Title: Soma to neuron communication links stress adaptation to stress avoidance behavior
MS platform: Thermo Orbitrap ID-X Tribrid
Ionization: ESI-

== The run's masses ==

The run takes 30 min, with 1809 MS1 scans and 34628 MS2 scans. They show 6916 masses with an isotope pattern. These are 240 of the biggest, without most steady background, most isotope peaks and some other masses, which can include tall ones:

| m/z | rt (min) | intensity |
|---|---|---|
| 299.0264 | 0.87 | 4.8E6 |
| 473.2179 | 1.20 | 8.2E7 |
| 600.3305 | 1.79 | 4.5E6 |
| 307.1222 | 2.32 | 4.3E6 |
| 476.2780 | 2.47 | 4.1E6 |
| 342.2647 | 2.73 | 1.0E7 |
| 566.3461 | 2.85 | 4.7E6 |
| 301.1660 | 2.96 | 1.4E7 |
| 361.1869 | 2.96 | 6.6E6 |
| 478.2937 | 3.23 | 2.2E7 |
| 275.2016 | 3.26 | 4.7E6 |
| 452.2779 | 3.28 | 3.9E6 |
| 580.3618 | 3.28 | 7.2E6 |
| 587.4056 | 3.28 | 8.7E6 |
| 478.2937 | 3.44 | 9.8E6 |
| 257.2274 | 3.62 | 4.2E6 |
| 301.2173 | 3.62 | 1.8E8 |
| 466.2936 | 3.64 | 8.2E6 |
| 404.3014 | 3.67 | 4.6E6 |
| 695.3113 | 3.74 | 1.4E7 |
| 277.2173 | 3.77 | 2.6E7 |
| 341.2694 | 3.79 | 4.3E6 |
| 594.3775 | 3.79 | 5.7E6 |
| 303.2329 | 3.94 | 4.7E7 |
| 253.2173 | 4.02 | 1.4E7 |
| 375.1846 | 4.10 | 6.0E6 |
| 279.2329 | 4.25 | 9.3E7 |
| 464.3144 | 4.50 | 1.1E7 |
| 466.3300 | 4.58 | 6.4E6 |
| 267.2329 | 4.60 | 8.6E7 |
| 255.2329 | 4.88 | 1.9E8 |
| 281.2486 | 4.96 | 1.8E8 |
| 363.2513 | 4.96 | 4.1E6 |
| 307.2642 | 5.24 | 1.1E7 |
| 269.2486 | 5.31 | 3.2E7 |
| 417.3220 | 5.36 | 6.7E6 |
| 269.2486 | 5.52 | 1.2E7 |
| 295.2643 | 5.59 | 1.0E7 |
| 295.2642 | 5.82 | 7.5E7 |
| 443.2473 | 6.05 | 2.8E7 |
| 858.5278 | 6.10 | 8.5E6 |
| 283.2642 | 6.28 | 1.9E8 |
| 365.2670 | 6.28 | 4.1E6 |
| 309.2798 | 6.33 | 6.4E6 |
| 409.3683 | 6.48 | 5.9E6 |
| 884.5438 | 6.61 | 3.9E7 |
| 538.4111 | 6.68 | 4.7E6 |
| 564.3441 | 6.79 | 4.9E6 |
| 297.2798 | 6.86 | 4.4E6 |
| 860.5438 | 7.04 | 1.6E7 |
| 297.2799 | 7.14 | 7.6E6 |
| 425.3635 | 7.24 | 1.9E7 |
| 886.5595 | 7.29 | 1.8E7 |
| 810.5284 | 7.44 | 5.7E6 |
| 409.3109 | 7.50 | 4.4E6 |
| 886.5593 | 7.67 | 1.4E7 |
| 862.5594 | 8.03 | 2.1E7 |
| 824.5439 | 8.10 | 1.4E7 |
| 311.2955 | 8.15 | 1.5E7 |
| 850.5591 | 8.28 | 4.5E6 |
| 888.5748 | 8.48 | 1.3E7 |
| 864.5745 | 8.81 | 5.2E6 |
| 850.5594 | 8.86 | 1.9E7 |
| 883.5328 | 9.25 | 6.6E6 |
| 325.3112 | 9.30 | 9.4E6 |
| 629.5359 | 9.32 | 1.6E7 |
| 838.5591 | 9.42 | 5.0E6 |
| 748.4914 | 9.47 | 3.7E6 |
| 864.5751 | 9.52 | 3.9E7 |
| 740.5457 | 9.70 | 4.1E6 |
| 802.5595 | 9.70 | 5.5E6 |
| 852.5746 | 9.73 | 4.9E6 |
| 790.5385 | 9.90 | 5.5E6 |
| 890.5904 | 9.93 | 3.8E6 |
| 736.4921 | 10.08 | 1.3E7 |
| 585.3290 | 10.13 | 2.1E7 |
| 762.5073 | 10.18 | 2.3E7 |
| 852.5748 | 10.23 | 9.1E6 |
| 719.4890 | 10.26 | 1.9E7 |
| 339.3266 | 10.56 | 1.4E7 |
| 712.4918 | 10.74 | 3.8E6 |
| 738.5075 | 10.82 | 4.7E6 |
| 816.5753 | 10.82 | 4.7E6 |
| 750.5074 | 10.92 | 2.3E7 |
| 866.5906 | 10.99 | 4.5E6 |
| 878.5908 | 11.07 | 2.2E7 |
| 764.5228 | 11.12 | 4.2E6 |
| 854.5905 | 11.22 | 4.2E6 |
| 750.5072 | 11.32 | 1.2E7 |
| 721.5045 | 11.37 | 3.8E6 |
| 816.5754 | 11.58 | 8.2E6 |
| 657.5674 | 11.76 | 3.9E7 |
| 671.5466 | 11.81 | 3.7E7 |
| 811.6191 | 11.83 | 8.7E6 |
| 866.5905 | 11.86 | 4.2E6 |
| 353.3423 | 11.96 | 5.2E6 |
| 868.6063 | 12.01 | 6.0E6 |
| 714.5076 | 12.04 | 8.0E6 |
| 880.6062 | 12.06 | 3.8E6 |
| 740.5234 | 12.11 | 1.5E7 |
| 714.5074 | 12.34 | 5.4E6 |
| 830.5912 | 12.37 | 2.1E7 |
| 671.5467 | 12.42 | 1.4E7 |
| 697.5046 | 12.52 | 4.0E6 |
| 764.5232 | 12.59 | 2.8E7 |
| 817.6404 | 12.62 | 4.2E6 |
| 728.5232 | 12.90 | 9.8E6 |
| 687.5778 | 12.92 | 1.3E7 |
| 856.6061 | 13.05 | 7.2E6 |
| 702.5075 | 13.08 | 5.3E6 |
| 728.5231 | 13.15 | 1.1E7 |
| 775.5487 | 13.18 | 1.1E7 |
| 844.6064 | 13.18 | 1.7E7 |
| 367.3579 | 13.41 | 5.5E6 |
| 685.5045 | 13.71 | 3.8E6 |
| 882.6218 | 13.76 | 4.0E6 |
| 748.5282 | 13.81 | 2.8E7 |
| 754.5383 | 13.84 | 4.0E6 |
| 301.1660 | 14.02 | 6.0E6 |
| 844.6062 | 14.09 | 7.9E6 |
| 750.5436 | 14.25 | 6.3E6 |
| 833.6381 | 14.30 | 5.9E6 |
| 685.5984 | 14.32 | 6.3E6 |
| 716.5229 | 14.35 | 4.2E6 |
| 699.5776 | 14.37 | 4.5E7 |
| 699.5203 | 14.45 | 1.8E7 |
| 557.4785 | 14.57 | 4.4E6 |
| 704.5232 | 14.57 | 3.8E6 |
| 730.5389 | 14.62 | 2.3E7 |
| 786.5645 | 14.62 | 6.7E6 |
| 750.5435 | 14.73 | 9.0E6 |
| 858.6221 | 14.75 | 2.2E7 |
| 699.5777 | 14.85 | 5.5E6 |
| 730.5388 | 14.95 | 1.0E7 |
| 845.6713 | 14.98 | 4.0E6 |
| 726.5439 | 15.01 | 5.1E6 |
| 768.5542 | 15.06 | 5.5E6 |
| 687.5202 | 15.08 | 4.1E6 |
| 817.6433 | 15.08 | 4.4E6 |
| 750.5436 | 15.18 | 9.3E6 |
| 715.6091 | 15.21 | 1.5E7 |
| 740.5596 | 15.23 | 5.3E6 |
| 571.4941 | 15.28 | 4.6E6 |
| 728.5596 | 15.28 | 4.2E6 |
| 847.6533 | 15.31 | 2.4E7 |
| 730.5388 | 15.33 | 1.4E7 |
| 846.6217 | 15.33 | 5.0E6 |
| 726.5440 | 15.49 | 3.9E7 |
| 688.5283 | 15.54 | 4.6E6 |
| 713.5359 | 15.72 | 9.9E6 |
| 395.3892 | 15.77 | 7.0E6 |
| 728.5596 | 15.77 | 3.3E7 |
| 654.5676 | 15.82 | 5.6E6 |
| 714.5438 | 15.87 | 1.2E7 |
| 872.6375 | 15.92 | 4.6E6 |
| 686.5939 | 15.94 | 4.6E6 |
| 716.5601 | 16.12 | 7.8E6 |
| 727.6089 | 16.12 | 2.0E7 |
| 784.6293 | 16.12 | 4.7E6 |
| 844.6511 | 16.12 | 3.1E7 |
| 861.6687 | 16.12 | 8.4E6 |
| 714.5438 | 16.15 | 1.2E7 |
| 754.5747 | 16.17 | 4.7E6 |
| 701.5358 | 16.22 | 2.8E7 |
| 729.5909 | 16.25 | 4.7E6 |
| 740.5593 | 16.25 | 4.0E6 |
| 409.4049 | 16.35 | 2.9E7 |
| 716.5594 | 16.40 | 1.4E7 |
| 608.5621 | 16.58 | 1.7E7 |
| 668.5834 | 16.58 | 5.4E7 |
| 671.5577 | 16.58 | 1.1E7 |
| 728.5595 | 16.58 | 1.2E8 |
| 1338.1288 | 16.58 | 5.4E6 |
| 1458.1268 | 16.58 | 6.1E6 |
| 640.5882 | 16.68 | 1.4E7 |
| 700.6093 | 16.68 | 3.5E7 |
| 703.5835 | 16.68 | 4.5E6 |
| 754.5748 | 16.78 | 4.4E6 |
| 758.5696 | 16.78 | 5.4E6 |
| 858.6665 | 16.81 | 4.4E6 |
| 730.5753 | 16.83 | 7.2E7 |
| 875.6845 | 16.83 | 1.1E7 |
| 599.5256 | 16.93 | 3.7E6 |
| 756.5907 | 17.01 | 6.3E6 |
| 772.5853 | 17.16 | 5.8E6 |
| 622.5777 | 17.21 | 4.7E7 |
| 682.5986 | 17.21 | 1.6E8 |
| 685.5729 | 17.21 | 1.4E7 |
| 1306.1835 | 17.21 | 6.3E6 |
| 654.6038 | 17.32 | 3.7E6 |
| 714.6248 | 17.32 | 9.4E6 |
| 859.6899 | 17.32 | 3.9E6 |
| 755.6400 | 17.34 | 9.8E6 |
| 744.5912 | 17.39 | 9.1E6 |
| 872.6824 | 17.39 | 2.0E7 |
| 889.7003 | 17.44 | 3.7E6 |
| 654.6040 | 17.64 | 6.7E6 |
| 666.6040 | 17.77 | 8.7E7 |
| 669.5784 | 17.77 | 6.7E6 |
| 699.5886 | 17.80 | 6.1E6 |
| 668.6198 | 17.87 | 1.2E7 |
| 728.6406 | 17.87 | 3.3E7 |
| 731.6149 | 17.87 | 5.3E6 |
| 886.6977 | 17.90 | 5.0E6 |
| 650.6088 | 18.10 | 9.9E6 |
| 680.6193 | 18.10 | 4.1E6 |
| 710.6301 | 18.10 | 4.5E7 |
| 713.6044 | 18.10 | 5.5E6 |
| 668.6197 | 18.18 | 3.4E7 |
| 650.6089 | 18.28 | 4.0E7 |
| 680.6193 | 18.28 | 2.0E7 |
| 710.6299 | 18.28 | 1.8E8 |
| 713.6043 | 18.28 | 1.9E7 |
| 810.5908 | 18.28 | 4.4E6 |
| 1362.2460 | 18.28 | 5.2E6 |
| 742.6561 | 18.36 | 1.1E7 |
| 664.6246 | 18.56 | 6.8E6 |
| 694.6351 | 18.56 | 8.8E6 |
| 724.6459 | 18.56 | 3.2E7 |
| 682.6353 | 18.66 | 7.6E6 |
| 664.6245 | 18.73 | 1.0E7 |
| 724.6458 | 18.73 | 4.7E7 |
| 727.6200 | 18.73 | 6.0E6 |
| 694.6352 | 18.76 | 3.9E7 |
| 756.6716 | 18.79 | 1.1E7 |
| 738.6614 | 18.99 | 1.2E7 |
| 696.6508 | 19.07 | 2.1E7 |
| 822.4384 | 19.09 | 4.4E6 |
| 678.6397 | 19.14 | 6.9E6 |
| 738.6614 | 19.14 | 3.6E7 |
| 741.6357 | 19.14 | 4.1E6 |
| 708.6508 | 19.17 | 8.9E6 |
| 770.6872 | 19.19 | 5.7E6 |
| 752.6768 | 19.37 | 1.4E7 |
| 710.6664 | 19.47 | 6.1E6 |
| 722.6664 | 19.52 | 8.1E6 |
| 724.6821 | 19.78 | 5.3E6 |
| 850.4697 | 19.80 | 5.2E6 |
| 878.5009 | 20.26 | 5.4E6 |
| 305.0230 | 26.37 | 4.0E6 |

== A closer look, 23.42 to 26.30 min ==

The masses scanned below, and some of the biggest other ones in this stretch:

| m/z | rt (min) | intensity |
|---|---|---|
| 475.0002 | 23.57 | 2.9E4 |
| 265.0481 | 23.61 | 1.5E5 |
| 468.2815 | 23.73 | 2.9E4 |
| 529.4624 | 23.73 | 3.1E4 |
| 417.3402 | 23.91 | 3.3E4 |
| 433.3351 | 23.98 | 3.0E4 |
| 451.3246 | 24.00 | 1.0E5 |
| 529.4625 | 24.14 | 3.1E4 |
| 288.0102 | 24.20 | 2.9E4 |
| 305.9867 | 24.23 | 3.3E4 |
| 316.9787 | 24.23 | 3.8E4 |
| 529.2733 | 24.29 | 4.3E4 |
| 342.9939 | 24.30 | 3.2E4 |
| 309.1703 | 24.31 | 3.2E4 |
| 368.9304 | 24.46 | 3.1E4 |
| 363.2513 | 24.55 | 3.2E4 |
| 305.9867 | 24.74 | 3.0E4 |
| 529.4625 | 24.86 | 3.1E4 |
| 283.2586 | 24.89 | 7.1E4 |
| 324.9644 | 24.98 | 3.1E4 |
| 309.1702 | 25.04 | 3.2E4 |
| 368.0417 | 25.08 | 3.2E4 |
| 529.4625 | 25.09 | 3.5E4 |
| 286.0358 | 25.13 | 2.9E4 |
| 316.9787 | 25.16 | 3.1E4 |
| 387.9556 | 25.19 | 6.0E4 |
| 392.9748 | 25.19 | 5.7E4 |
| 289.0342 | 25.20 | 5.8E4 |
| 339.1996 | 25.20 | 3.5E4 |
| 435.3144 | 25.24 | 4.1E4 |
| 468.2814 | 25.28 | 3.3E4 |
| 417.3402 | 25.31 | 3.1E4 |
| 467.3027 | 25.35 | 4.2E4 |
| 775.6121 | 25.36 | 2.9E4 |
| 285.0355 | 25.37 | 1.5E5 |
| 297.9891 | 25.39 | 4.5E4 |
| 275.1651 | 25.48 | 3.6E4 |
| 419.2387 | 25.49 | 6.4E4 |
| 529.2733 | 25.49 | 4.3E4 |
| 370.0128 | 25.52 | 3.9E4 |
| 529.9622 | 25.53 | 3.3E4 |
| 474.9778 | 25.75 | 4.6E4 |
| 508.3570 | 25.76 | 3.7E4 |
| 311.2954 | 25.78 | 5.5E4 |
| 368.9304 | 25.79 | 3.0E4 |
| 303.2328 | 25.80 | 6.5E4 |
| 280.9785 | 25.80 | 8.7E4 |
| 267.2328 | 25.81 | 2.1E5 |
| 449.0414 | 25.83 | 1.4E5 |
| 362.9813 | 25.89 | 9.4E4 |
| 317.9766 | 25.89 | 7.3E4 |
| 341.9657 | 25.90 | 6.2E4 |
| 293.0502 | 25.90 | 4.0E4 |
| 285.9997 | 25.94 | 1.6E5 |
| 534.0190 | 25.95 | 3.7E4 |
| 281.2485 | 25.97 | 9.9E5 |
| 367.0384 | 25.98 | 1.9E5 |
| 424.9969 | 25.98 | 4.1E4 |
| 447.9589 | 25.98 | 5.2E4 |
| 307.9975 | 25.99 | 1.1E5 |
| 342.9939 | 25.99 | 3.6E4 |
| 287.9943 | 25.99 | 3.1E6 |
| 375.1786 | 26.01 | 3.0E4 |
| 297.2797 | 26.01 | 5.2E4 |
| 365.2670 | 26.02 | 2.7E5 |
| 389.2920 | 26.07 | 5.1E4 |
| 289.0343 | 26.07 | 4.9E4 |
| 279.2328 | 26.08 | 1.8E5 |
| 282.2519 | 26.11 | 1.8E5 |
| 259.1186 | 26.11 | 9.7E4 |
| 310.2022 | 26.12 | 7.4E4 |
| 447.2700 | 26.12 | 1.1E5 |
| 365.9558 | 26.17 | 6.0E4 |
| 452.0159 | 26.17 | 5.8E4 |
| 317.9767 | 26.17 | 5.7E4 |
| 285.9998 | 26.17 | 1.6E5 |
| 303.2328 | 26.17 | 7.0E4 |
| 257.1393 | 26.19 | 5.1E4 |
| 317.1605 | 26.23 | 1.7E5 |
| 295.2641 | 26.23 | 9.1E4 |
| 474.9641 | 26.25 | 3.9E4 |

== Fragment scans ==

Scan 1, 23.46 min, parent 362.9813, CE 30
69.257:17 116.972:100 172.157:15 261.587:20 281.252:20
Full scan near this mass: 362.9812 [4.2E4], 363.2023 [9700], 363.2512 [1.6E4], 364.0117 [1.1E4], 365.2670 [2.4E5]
Likely salt cluster ion: C8H12O8ClNa4-. A better scan would help confirm this. (p = 0.87)

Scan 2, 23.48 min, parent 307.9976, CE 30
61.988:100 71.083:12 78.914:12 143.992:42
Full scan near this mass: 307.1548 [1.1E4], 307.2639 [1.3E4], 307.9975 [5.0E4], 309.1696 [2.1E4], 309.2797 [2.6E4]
Likely salt cluster ion: C6H9NO9Na3-. A better scan would help confirm this. (p = 0.93)

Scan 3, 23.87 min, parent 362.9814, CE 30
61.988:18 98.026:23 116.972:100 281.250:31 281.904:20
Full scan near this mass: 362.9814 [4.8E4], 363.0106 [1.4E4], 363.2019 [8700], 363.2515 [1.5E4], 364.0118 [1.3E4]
Reads as inorganic or metal-containing ion. (p = 0.65)

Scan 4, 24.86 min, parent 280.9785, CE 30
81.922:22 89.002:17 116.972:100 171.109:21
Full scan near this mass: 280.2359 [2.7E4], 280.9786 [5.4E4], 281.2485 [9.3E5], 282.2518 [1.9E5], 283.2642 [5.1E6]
Reads as inorganic or metal-containing ion. (p = 0.65) The spectrum may be mixed.

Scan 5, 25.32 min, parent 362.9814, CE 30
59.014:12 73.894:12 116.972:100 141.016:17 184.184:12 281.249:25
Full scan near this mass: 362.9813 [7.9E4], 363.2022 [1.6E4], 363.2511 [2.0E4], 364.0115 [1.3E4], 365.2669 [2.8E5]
Likely salt cluster ion: C8H12O8ClNa4-. (p = 0.97)

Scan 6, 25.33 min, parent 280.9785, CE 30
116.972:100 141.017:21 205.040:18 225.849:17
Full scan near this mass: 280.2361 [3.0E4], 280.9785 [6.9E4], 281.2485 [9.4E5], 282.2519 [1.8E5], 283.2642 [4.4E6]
Reads as inorganic or metal-containing ion. (p = 0.65) The spectrum may be mixed.

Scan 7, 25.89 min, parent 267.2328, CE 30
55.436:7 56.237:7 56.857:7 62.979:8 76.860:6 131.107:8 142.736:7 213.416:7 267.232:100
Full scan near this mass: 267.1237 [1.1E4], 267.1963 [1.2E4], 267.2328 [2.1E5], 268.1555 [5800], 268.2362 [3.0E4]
Best ion formula, uncertain: C17H31O2-. A better scan would help confirm this.

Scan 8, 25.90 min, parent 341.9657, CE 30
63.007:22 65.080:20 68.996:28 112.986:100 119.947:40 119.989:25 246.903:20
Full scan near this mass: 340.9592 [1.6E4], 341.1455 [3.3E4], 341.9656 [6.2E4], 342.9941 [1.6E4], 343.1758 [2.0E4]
Reads as inorganic or metal-containing ion. (p = 0.80)

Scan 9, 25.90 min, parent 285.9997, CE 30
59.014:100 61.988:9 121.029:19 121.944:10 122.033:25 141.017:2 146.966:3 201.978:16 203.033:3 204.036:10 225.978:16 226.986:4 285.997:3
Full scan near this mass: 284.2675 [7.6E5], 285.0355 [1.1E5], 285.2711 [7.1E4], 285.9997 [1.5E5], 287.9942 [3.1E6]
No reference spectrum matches. Tentative formulas, best first: C11H6F2NO4S- 0.19. Precursor loses C2H4O2 to 225.978.

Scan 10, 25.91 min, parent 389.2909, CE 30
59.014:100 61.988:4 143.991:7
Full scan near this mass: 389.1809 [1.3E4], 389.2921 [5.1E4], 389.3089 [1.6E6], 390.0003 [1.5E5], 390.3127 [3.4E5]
Best ion formula, uncertain: C21H41O6-. (p = 0.89) The spectrum may be mixed.
Assigned peaks:
59.014 = C2H3O2-

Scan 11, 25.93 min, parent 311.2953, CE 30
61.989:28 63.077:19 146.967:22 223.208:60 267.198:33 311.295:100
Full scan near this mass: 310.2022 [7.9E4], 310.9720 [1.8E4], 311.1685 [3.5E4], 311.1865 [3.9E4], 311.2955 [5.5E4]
Ion formula C20H39O2-; adduct and structure open. The spectrum may be mixed.

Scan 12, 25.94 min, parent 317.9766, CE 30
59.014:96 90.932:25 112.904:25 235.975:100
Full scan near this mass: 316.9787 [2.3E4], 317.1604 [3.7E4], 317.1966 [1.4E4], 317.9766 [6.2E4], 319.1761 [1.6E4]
Reads as inorganic or metal-containing ion. (p = 0.65)

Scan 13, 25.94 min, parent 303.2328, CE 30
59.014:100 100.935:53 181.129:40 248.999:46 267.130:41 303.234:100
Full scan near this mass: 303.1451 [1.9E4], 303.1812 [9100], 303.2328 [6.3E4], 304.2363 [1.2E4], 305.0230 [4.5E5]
Best ion formula, uncertain: C20H31O2-.

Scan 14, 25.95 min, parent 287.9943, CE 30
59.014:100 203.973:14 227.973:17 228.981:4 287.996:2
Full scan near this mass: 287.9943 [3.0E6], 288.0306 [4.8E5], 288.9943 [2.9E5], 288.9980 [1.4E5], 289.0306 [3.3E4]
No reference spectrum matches. Tentative formulas, best first: C8H8N3O5P2- 0.70. Top candidate: [M-H]- of C8H9N3O5P2. If C8H8N3O5P2-: fragment formulas: 227.973 C6H4N3O3P2-, 203.973 C4H4N3O3P2-, 59.014 C2H3O2-. Precursor loses C2H4O2 to 227.973.

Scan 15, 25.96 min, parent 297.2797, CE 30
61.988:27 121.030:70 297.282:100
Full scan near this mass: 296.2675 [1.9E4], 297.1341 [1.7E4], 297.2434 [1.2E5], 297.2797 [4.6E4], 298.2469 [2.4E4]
Best ion formula, uncertain: C19H37O2-. A better scan would help confirm this. The spectrum may be mixed.

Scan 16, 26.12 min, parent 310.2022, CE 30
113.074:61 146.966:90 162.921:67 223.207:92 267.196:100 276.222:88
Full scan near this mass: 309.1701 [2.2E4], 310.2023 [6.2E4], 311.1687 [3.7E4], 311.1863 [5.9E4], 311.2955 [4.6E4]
Best ion formula, uncertain: C17H28NO4-. A better scan would help confirm this. Some main peaks are unassigned, so the spectrum may be mixed.

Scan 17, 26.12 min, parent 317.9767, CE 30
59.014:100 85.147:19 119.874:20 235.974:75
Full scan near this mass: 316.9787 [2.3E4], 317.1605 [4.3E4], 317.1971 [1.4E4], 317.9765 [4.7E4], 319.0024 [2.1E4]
Likely salt cluster ion: C6H11NO8PNaK-. A better scan would help confirm this. (p = 0.93)

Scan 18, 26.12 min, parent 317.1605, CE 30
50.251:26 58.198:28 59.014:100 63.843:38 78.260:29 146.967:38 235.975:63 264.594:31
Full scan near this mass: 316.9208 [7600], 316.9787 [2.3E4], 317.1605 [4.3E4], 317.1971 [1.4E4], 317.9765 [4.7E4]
Best ion formula, uncertain: C15H25O7-. A better scan would help confirm this. Some main peaks are unassigned, so the spectrum may be mixed. The spectrum may be mixed.

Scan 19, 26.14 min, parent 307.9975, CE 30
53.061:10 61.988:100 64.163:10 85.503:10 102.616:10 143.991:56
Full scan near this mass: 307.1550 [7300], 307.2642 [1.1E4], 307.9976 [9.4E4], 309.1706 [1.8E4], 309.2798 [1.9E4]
Likely salt cluster ion: C6H9NO9Na3-. (p = 0.96)

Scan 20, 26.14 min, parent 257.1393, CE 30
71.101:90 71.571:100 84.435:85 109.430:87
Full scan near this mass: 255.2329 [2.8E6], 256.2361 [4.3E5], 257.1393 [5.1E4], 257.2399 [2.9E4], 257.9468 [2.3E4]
Best ion formula, uncertain: C13H21O5-. A better scan would help confirm this. The spectrum may be mixed.

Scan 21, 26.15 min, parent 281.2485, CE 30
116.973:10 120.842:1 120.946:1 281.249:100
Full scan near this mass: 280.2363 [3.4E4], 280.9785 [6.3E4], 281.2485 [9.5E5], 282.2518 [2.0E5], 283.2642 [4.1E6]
Best ion formula, uncertain: C18H33O2-. A better scan would help confirm this.

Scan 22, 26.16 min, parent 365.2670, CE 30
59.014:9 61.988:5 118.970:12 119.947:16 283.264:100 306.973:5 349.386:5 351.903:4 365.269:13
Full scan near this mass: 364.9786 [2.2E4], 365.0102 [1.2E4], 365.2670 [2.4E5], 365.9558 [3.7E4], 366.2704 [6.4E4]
Best ion formula, uncertain: C20H38NaO4-. This ion alone may not settle the call. (p = 0.73).
Assigned peaks:
365.269 = C20H38NaO4- (precursor)
283.264 = C18H35O2-
59.014 = C2H3O2-

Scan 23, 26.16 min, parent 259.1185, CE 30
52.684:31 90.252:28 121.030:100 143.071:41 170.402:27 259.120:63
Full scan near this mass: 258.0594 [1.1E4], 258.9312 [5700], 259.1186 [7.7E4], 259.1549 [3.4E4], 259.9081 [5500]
Ion formula C12H19O6-; adduct and structure open. A better scan would help confirm this. (p = 0.95).
Assigned peaks:
259.120 = C12H19O6- (precursor)
143.071 = C7H11O3-
121.030 = C7H5O2-

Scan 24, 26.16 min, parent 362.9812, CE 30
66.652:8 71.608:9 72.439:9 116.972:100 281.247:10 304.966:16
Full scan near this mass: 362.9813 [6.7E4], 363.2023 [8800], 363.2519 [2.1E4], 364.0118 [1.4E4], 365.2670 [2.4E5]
Likely salt cluster ion: C8H12O8ClNa4-. A better scan would help confirm this. (p = 0.90)

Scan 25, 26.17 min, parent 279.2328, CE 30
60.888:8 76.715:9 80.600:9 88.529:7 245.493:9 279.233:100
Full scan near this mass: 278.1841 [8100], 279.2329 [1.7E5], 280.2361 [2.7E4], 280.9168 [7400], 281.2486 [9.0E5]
Ion formula C18H31O2-; adduct and structure open. A better scan would help confirm this.

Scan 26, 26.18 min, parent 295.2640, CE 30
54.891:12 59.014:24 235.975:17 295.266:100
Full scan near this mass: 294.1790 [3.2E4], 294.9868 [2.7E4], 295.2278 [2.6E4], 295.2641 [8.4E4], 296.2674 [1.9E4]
Best ion formula, uncertain: C19H35O2-. A better scan would help confirm this. The spectrum may be mixed.

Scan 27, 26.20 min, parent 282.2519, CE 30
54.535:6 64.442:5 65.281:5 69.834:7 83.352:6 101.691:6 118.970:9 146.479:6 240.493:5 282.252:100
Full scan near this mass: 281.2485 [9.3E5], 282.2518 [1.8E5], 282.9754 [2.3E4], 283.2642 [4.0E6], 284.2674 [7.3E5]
Best ion formula, uncertain: C18H33O2-. The selected precursor is its M+1 isotope peak.

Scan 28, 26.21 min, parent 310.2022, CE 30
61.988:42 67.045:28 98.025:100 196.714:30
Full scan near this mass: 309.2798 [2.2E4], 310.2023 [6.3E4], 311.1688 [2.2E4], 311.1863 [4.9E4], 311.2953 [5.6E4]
Best ion formula, uncertain: C17H28NO4-. (p = 0.64).
Assigned peaks:
98.025 = C4H4NO2-

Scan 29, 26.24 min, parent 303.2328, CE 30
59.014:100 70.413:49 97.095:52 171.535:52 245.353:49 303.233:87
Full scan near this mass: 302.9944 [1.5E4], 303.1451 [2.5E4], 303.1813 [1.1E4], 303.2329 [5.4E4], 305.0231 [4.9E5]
Ion formula C20H31O2-; adduct and structure open. A better scan would help confirm this. Some main peaks are unassigned, so the spectrum may be mixed. The spectrum may be mixed.

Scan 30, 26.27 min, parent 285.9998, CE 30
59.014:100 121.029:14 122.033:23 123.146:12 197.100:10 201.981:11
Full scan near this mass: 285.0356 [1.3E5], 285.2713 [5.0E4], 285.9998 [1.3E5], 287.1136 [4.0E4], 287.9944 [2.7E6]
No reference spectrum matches. Tentative formulas, best first: C7H10Cl2N3O5- 0.08.

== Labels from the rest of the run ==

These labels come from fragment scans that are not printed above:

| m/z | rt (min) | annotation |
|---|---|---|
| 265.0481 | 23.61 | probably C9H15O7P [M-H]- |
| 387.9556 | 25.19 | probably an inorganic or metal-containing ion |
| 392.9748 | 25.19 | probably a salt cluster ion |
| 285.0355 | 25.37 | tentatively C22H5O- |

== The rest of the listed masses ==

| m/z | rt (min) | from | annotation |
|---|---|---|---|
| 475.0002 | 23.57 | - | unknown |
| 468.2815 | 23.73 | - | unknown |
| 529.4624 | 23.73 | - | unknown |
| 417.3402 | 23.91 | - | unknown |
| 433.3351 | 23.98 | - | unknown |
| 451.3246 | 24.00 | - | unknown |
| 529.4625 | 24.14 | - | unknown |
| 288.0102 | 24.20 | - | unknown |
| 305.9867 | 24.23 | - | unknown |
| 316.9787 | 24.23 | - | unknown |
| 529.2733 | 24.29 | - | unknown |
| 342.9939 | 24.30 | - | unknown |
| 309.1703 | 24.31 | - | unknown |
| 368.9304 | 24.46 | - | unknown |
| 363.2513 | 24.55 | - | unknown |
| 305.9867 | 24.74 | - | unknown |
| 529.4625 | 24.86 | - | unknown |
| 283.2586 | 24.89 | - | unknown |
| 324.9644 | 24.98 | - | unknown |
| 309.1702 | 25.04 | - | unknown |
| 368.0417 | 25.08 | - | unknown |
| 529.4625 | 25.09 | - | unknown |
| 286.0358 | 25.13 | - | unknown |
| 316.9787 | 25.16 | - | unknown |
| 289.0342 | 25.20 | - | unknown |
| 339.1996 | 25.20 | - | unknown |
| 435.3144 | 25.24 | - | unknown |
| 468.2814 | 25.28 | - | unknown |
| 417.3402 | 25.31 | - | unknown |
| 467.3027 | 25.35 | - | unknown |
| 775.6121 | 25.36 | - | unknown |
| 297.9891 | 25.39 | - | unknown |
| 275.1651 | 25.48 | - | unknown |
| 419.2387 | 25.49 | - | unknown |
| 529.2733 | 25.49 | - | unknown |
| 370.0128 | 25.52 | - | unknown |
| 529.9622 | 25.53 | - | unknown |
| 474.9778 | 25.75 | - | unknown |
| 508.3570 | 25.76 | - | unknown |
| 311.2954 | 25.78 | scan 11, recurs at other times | probably C20H39O2- (the spectrum may be mixed) (perhaps background, or a peak's tail) |
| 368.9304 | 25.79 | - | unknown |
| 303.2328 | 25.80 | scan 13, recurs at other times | tentatively C20H31O2- (perhaps background, or a peak's tail) |
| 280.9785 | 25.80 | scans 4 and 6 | probably an inorganic or metal-containing ion |
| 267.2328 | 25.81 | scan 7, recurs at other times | tentatively C17H31O2- (perhaps background, or a peak's tail) |
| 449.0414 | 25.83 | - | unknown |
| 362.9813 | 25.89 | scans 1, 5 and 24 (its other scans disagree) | probably a salt cluster ion |
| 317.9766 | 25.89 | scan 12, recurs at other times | probably an inorganic or metal-containing ion (perhaps background, or a peak's tail) |
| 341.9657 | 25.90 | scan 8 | probably an inorganic or metal-containing ion |
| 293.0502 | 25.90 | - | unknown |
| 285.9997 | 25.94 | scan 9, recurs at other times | unknown (perhaps background, or a peak's tail) |
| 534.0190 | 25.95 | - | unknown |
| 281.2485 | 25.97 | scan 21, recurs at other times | tentatively C18H33O2- (perhaps background, or a peak's tail) |
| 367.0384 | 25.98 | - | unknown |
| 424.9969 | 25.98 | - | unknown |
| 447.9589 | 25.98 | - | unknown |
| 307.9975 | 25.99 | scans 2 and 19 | probably a salt cluster ion |
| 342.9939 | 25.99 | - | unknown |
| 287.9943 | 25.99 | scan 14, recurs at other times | unknown (perhaps background, or a peak's tail) |
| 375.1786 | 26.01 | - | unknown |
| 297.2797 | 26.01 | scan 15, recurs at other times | tentatively C19H37O2- (the spectrum may be mixed) (perhaps background, or a peak's tail) |
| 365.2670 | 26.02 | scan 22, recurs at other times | tentatively C20H38NaO4- (perhaps background, or a peak's tail) |
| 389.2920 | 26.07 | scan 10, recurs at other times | tentatively C21H41O6- (the spectrum may be mixed) (perhaps background, or a peak's tail) |
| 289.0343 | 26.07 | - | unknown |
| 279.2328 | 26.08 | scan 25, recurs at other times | probably C18H31O2- (perhaps background, or a peak's tail) |
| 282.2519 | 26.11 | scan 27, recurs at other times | perhaps an isotope peak of C18H33O2- (perhaps background, or a peak's tail) |
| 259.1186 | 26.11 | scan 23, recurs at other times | probably C12H19O6- (perhaps background, or a peak's tail) |
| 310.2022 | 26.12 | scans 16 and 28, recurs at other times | tentatively C17H28NO4- (the spectrum may be mixed) (perhaps background, or a peak's tail) |
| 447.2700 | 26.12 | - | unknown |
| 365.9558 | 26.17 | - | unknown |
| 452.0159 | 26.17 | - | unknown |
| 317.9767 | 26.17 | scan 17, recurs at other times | probably a salt cluster ion (perhaps background, or a peak's tail) |
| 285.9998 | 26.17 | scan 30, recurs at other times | unknown (perhaps background, or a peak's tail) |
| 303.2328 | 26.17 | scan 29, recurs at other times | probably C20H31O2- (the spectrum may be mixed) (perhaps background, or a peak's tail) |
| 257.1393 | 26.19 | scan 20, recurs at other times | tentatively C13H21O5- (the spectrum may be mixed) (perhaps background, or a peak's tail) |
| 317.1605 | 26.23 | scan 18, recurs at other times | tentatively C15H25O7- (the spectrum may be mixed) (perhaps background, or a peak's tail) |
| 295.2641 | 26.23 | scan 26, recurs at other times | tentatively C19H35O2- (the spectrum may be mixed) (perhaps background, or a peak's tail) |
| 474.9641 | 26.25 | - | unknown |